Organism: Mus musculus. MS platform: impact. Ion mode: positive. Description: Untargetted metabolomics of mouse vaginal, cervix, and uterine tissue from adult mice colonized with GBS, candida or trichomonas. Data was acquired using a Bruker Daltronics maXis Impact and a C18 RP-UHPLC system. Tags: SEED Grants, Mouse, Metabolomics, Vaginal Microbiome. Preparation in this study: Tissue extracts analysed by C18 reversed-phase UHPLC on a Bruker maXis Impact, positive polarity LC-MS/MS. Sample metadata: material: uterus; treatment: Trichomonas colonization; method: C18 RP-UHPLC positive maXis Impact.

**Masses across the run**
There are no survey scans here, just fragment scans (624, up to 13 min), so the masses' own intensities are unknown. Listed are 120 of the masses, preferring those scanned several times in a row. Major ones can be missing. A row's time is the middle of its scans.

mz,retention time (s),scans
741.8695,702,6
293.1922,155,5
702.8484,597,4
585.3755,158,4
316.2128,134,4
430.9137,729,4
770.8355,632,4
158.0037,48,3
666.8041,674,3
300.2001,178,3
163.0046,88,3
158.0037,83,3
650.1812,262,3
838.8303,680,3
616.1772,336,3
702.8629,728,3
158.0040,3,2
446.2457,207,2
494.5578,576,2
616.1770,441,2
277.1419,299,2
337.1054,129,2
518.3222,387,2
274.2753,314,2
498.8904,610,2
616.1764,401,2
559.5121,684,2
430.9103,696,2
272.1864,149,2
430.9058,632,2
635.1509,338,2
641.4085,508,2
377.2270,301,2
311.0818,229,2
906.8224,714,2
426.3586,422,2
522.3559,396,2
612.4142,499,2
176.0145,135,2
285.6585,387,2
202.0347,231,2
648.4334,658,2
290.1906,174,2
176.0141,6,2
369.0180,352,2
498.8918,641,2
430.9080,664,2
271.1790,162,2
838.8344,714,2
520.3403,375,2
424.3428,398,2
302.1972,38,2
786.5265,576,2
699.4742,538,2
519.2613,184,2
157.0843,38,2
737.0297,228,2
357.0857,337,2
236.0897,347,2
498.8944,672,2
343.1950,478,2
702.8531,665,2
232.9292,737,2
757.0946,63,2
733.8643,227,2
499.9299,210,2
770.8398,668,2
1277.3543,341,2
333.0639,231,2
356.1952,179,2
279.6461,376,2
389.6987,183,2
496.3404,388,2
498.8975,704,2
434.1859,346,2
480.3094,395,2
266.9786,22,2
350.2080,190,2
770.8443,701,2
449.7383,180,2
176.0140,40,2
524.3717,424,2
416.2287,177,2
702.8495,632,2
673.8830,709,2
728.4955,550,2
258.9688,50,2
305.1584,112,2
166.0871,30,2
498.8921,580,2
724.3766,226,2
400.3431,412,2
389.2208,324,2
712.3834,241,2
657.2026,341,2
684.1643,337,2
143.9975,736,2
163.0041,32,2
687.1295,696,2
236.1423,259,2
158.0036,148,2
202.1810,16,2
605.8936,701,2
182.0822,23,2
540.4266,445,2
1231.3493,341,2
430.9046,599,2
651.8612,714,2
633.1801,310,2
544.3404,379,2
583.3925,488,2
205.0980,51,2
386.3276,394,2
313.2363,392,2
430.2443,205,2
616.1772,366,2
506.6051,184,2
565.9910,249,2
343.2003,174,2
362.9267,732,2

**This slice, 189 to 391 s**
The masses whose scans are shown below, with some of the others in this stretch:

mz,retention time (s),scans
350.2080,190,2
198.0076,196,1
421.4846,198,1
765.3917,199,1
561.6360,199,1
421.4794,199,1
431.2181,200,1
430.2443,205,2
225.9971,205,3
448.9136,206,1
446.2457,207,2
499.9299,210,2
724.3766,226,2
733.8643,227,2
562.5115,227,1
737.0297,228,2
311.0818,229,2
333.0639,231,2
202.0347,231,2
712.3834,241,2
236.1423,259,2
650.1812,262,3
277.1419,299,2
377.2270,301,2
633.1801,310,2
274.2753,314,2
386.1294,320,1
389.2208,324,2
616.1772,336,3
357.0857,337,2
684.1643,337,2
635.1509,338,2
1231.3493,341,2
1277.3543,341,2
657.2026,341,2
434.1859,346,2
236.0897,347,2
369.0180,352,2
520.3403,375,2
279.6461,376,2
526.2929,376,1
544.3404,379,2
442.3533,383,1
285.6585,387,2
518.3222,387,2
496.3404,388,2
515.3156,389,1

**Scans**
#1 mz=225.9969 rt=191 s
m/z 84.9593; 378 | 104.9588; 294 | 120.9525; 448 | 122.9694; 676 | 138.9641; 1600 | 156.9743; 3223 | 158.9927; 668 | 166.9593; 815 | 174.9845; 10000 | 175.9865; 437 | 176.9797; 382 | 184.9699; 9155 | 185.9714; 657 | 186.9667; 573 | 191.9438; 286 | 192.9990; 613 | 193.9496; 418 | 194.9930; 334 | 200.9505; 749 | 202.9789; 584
Likely inorganic or metal-containing ion. Confidence 0.80.

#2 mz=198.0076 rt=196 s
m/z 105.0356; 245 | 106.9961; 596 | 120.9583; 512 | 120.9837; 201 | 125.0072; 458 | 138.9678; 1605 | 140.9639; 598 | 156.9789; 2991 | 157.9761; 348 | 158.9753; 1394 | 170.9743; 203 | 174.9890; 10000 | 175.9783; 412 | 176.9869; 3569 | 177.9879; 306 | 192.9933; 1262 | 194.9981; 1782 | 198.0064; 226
Likely inorganic or metal-containing ion. Confidence 0.80.

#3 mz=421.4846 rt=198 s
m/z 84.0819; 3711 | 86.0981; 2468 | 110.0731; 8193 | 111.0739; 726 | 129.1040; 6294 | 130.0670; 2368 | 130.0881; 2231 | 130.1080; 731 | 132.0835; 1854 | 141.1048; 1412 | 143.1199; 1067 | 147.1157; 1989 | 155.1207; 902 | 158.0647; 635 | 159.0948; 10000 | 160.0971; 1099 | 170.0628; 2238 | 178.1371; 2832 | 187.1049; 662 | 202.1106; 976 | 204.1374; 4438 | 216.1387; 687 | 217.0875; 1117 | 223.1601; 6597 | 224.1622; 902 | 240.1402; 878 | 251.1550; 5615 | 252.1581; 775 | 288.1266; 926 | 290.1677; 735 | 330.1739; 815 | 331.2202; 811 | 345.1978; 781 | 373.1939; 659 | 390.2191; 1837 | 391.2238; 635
Small ions: 84.0819 C5H10N+. Often a marker: 84.0819 (lysine or pipecolate immonium); isomers are possible.

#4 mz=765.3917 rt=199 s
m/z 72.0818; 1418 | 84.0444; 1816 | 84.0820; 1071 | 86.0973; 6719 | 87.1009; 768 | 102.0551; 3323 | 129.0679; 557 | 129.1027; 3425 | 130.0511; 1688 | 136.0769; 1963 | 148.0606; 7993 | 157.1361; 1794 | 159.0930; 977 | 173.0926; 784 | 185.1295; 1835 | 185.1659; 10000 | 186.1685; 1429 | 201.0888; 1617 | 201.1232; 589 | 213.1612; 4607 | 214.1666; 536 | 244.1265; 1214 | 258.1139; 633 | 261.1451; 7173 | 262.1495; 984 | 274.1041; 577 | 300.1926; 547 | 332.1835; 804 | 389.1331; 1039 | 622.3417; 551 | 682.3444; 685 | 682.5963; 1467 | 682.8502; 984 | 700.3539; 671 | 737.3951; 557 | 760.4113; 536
Small ions: 173.0926 C7H13N2O3+, 136.0769 C8H10NO+, 130.0511 C5H8NO3+, 102.0551 C4H8NO2+, 86.0973 C5H12N+, 84.0820 C5H10N+, 84.0444 C4H6NO+, 72.0818 C4H10N+. Often a marker: 136.0769 (tyrosine immonium), 86.0973 (leucine or isoleucine immonium), 84.0444 (glutamate or glutamine fragment); isomers are possible.

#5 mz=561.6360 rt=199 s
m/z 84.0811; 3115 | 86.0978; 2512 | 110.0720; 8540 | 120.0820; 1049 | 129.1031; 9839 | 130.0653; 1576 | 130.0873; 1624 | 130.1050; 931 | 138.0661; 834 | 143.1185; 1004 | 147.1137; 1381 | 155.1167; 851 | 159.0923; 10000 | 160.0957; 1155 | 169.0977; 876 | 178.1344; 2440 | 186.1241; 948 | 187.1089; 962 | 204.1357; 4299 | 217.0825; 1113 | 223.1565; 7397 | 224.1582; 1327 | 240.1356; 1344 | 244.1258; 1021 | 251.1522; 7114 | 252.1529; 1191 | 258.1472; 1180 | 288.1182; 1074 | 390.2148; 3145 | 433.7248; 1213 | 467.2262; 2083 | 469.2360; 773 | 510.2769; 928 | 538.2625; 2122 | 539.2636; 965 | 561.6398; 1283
Small ions: 159.0923 C10H11N2+, 138.0661 C6H8N3O+, 130.0873 C6H12NO2+, 130.0653 C9H8N+, 129.1031 C6H13N2O+, 120.0820 C8H10N+, 84.0811 C5H10N+. Often a marker: 159.0923 (tryptophan immonium), 130.0653 (indole methylene), 84.0811 (lysine or pipecolate immonium); isomers are possible.

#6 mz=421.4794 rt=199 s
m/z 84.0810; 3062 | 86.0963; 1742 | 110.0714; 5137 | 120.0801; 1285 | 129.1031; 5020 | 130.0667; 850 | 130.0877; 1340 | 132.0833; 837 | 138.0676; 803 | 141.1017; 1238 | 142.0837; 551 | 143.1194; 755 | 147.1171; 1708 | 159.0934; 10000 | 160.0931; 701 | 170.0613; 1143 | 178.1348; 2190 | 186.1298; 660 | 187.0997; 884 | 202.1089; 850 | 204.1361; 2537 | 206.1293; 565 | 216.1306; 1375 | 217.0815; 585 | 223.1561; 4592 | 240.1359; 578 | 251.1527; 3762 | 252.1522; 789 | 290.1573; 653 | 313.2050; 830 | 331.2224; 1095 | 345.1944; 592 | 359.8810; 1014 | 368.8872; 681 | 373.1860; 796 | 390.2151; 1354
Small ions: 147.1171 C11H15+, 143.1194 C7H15N2O+, 129.1031 C6H13N2O+, 110.0714 C5H8N3+, 86.0963 C5H12N+, 84.0810 C5H10N+. Often a marker: 110.0714 (histidine immonium), 86.0963 (leucine or isoleucine immonium), 84.0810 (lysine or pipecolate immonium); isomers are possible.

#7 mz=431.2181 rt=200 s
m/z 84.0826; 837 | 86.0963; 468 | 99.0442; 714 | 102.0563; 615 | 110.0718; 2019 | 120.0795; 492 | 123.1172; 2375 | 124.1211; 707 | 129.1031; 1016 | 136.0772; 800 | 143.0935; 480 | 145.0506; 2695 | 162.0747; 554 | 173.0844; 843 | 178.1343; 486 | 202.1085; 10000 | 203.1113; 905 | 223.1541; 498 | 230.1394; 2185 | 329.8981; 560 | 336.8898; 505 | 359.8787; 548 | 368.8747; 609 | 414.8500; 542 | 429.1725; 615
Small ions: 129.1031 C6H13N2O+, 123.1172 C9H15+, 102.0563 C4H8NO2+.

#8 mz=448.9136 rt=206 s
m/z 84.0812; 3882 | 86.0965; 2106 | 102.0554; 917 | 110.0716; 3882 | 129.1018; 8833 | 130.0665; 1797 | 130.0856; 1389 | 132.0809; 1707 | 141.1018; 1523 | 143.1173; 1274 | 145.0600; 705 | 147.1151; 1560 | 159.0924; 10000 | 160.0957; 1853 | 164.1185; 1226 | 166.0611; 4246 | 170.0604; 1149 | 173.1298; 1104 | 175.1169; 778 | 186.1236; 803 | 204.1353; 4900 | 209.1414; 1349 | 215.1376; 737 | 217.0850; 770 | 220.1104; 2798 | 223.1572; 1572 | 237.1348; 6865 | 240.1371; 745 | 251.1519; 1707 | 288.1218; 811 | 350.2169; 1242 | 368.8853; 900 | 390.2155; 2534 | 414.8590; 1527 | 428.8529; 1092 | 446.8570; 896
Small ions: 164.1185 C9H14N3+, 159.0924 C10H11N2+, 132.0809 C9H10N+, 130.0665 C9H8N+, 102.0554 C4H8NO2+, 86.0965 C5H12N+, 84.0812 C5H10N+. Often a marker: 159.0924 (tryptophan immonium), 130.0665 (indole methylene), 86.0965 (leucine or isoleucine immonium); isomers are possible.

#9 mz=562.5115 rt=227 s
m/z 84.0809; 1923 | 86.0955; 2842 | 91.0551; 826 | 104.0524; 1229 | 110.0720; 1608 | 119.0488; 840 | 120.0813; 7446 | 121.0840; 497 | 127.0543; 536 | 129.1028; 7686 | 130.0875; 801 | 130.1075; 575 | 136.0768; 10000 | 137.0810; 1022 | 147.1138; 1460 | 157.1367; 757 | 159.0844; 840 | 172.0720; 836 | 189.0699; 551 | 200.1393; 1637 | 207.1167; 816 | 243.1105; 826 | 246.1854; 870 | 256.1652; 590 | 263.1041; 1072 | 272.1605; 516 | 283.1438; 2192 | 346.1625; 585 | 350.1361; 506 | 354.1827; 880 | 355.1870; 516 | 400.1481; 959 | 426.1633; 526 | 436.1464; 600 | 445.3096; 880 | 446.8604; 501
Small ions: 136.0768 C8H10NO+, 130.0875 C6H12NO2+, 127.0543 C10H7+, 120.0813 C8H10N+, 91.0551 C7H7+, 84.0809 C5H10N+. Often a marker: 136.0768 (tyrosine immonium), 120.0813 (phenylalanine immonium), 84.0809 (lysine or pipecolate immonium); isomers are possible.

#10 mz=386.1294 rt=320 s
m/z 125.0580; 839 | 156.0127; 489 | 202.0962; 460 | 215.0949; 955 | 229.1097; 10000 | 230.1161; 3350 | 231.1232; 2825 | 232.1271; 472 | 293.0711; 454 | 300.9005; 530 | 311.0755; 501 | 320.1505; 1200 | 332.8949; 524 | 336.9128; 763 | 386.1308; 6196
Ion C18H20N5O3S+, likely [M+H]+ of C18H19N5O3S; structure open. Confidence 0.97. Likely class: Benzene and substituted derivatives.
Chance of each structure for C18H19N5O3S [M+H]+: Nc1ccc(S(=O)(=O)Nc2nc3ccccc3nc2N2CCOCC2)cc1 0.11; not listed 0.89
Peak assignments: 156.0127: C6H6NO2S+; 229.1097: C12H13N4O+ loss of C6H7NO2S; 230.1161: C12H14N4O+•; 293.0711: C12H13N4O3S+ loss of C6H7N; 320.1505: C18H18N5O+ loss of H2O2S; 386.1308: C18H20N5O3S+ precursor

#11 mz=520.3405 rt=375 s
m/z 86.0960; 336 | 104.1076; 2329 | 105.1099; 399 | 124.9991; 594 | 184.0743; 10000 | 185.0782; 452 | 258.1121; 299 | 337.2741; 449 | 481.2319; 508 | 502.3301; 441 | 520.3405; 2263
Lipid: LPC 18:2 (C26H50NO7P, [M+H]+).
Peak assignments: 104.1076: C5H14NO+; 184.0743: C5H15NO4P+; 337.2741: C21H37O3+ loss of C5H14NO4P; 502.3301: C26H49NO6P+ loss of H2O; 520.3405: C26H51NO7P+ precursor

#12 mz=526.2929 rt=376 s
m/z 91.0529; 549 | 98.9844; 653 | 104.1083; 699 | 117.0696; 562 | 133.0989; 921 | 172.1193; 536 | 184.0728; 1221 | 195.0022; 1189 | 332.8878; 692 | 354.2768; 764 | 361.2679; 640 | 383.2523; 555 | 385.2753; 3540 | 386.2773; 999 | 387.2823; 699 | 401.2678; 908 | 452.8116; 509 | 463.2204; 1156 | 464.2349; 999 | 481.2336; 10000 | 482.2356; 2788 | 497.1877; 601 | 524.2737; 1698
Composition C27H45NO7P+; not identified further. This scan alone may not settle the call. Confidence 0.96.
Peak assignments: 98.9844: H4O4P+; 104.1083: C5H14NO+; 117.0696: C9H9+; 385.2753: C25H37O3+ loss of C2H8NO4P; 481.2336: C25H38O7P+ loss of C2H7N

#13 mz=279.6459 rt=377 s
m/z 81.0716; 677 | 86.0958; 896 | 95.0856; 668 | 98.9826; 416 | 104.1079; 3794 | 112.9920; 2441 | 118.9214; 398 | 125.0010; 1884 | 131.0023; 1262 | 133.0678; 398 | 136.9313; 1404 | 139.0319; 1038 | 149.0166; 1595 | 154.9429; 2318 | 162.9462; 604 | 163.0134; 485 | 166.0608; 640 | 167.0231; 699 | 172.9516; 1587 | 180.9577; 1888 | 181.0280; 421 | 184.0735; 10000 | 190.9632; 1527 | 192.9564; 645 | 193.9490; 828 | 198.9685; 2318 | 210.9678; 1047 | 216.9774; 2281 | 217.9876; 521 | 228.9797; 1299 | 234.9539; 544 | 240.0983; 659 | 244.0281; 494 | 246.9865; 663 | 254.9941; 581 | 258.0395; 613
No confident match or formula.

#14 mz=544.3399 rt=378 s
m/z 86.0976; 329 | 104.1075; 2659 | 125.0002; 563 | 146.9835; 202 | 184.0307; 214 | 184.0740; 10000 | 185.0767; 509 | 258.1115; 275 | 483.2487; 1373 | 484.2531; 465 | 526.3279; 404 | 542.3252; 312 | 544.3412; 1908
Likely the lipid LPC 20:4 (C28H50NO7P, [M+H]+). Confidence 0.73.
Peak assignments: 104.1075: C5H14NO+; 125.0002: C2H6O4P+; 184.0740: C5H15NO4P+; 526.3279: C28H49NO6P+ loss of H2O; 544.3412: C28H51NO7P+ precursor

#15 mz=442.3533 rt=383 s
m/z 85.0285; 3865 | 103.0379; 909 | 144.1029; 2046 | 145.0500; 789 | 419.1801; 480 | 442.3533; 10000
Level 3: CAR 18:1;O | C25H47NO5 | [M+H]+.
Peak assignments: 85.0285: C4H5O2+; 144.1029: C7H14NO2+; 145.0500: C6H9O4+; 442.3533: C25H48NO5+ precursor

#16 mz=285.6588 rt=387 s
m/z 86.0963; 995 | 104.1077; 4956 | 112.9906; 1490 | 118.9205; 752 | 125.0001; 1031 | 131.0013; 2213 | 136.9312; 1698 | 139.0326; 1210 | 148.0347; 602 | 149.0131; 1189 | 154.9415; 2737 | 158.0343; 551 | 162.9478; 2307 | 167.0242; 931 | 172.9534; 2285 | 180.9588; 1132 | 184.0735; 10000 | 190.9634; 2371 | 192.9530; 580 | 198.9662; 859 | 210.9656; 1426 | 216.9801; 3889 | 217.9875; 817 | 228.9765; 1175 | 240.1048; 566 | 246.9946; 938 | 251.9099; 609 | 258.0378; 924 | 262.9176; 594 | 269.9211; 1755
Likely inorganic or metal-containing ion. This scan alone may not settle the call. Confidence 0.70.

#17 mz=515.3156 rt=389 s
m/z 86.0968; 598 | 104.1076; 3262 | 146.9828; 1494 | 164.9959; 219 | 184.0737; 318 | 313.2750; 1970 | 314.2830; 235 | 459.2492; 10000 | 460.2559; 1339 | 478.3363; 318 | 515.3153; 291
Small ions: 104.1076 C5H14NO+, 86.0968 C5H12N+. Often a marker: 104.1076 (choline); isomers are possible.

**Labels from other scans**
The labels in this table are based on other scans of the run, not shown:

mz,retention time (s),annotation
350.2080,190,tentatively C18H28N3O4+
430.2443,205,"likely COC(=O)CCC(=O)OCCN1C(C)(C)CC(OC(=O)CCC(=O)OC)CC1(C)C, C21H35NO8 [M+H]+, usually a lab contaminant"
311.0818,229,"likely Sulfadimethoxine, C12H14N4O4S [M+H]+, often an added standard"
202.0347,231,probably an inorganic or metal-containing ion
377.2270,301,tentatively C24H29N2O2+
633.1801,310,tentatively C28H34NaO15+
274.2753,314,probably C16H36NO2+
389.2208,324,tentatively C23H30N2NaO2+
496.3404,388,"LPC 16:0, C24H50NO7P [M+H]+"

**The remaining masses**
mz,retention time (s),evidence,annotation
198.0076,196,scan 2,probably an inorganic or metal-containing ion
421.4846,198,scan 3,unknown
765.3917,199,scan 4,unknown
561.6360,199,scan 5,unknown
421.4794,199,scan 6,unknown
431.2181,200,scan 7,unknown
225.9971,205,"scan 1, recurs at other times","probably an inorganic or metal-containing ion (perhaps background, or a peak's tail)"
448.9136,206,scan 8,unknown
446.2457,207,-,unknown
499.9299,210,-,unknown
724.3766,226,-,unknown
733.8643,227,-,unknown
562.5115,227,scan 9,unknown
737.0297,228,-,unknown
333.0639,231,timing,"probably [M+Na]+ of the molecule that gives 311.0818 (likely Sulfadimethoxine), often an added standard"
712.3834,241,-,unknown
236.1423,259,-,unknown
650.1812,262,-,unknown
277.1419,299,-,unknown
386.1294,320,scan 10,probably C18H19N5O3S [M+H]+
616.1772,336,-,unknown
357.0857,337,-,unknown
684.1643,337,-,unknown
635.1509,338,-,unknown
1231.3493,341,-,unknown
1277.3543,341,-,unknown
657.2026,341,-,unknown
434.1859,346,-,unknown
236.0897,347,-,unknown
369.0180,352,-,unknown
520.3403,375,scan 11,"LPC 18:2, C26H50NO7P [M+H]+"
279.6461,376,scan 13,unknown
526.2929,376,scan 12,probably C27H45NO7P+
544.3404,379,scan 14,"likely LPC 20:4, C28H50NO7P [M+H]+"
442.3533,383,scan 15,"CAR 18:1;O, C25H47NO5 [M+H]+"
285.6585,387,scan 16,probably an inorganic or metal-containing ion
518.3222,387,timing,probably [M+Na]+ of the molecule that gives 496.3404 (LPC 16:0)
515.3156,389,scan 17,unknown

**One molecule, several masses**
- At 229 s, 2 masses probably come from one molecule, likely Sulfadimethoxine (C12H14N4O4S), often an added standard: 311.0818 [M+H]+ and 333.0639 [M+Na]+.
- At 388 s, 2 masses probably come from one molecule, LPC 16:0 (C24H50NO7P): 496.3404 [M+H]+ and 518.3222 [M+Na]+.